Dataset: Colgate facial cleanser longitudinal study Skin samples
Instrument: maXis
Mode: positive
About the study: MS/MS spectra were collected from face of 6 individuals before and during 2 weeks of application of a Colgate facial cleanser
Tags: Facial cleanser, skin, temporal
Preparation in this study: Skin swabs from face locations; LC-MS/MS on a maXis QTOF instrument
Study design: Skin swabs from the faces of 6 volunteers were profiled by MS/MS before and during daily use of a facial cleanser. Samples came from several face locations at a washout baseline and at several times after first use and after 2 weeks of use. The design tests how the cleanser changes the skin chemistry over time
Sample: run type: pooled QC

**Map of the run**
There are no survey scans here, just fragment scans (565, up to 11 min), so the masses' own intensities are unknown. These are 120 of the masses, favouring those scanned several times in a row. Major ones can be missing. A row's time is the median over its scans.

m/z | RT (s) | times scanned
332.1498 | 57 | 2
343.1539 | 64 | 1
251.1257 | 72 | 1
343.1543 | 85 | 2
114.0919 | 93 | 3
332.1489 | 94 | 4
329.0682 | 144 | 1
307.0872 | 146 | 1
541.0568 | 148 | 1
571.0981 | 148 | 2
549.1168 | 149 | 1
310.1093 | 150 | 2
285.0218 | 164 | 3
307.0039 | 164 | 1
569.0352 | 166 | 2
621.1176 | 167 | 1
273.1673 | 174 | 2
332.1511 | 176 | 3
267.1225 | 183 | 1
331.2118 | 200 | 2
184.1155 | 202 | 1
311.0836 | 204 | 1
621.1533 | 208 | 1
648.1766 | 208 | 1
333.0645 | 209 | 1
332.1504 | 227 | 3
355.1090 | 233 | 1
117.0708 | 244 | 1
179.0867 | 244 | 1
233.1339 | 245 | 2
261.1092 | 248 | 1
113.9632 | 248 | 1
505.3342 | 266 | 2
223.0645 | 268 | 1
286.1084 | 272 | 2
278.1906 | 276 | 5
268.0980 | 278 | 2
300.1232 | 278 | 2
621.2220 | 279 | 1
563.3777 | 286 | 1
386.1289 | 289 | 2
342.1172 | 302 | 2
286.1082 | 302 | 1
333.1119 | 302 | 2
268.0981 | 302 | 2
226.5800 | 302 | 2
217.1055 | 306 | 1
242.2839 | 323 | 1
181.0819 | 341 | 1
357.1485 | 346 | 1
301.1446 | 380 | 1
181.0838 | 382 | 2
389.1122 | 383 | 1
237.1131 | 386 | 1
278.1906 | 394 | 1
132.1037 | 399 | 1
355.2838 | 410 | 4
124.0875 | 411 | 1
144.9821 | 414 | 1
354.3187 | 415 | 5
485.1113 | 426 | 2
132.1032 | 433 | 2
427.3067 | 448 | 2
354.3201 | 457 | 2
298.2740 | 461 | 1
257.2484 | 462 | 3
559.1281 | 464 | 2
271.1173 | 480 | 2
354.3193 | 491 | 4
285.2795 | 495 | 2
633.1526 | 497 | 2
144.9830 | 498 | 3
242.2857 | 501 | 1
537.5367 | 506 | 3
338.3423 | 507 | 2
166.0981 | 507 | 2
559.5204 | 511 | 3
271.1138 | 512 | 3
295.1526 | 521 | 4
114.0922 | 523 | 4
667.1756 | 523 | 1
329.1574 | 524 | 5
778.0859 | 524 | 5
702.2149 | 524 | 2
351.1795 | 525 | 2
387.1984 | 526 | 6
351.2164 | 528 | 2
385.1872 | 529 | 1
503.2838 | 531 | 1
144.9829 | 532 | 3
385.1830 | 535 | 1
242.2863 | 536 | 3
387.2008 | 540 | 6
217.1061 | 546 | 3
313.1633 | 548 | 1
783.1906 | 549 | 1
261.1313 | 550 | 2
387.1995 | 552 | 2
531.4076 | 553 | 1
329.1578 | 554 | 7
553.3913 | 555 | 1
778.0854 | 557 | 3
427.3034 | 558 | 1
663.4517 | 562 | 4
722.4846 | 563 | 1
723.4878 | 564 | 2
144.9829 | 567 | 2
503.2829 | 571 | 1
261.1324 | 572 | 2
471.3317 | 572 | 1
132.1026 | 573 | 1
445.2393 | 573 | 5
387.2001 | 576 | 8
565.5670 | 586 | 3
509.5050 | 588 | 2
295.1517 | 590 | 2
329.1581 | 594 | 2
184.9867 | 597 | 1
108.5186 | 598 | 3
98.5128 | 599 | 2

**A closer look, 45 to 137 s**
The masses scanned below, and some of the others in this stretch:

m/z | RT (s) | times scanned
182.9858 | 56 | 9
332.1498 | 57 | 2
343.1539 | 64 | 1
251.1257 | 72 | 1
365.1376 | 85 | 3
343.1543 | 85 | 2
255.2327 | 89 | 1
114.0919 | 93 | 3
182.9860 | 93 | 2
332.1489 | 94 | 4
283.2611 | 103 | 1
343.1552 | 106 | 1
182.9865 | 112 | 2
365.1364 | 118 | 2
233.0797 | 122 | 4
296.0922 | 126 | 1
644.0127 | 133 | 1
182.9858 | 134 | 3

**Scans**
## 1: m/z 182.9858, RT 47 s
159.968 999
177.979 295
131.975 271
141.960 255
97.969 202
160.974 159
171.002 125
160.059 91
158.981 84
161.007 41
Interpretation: Likely inorganic or metal-containing ion. Confidence 0.80.

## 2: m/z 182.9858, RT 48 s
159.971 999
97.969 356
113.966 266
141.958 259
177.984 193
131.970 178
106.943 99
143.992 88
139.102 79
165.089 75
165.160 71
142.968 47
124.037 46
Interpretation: Likely inorganic or metal-containing ion. Confidence 0.80.

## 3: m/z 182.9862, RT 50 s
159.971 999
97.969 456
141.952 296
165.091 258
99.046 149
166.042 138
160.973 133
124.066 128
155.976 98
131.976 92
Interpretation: Likely inorganic or metal-containing ion. A better scan would help confirm this. Confidence 0.62.

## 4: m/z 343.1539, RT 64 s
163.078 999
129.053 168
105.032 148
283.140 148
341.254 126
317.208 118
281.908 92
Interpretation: [M+H]+ of C20H22O5, probably Di(propylene glycol) dibenzoate, CC(COCC(C)OC(=O)c1ccccc1)OC(=O)c1ccccc1. Some main peaks are unassigned, so the spectrum may be mixed.

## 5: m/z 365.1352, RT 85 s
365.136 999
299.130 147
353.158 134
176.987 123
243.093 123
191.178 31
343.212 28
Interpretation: Best ion formula, uncertain: C20H22NaO5+. This ion alone may not settle the call.

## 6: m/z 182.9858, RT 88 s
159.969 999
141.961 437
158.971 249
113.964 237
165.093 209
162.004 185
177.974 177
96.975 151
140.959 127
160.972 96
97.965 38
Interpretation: Likely inorganic or metal-containing ion. Confidence 0.80.

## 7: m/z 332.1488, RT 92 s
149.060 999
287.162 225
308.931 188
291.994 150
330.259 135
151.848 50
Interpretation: Best ion formula, uncertain: C18H22NO5+. Confidence 0.84.
Peaks:
- 149.060 C9H9O2+

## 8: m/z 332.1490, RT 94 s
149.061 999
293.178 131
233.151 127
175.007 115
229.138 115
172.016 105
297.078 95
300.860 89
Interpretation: Best ion formula, uncertain: C18H22NO5+. A better scan would help confirm this.

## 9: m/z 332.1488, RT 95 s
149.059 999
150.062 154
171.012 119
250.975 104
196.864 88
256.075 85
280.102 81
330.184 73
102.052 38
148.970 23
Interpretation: Best ion formula, uncertain: C18H22NO5+. Confidence 0.85.
Peaks:
- 149.059 C9H9O2+

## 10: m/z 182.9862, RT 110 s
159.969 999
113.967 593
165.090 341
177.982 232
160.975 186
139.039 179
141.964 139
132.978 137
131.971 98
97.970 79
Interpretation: Likely inorganic or metal-containing ion. Confidence 0.80.

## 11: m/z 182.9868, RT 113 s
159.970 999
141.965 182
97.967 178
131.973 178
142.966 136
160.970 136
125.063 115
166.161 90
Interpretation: Likely inorganic or metal-containing ion. Confidence 0.80.

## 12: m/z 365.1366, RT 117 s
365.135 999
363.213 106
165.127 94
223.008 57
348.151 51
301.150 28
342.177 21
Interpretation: Best ion formula, uncertain: C20H22NaO5+. This ion alone may not settle the call.

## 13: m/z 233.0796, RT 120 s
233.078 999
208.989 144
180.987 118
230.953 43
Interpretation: Best ion formula, uncertain: C11H14NaO4+. A better scan would help confirm this.

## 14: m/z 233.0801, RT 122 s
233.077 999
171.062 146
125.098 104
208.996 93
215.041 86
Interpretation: Best ion formula, uncertain: C11H14NaO4+. A better scan would help confirm this.

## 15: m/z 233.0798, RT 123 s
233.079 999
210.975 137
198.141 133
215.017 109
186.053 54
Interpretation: Best ion formula, uncertain: C11H14NaO4+. A better scan would help confirm this.

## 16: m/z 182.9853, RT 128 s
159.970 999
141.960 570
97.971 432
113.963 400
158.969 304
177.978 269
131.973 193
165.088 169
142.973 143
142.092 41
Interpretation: Likely inorganic or metal-containing ion. Confidence 0.80.

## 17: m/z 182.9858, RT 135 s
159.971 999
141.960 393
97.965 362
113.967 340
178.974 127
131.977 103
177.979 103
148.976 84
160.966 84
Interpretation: Likely inorganic or metal-containing ion. Confidence 0.80.

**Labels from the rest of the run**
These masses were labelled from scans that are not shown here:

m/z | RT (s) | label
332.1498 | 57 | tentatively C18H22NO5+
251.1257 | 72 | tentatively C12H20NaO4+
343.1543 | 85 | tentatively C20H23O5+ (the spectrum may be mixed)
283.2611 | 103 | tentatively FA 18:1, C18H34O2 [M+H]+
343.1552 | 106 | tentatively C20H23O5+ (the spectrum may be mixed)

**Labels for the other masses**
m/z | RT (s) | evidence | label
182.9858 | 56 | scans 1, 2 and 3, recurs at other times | probably an inorganic or metal-containing ion (perhaps background, or a peak's tail)
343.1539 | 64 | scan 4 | likely Di(propylene glycol) dibenzoate, C20H22O5 [M+H]+ (the spectrum may be mixed), usually a lab contaminant
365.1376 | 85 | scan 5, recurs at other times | tentatively C20H22NaO5+ (perhaps background, or a peak's tail)
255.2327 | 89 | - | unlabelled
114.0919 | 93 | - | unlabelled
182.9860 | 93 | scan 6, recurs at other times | probably an inorganic or metal-containing ion (perhaps background, or a peak's tail)
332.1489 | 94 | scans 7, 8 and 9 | tentatively C18H22NO5+
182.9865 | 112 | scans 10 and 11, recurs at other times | probably an inorganic or metal-containing ion (perhaps background, or a peak's tail)
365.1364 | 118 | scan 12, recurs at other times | tentatively C20H22NaO5+ (perhaps background, or a peak's tail)
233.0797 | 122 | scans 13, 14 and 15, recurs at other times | tentatively C11H14NaO4+ (perhaps background, or a peak's tail)
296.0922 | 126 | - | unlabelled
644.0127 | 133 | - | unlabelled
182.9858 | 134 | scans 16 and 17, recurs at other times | probably an inorganic or metal-containing ion (perhaps background, or a peak's tail)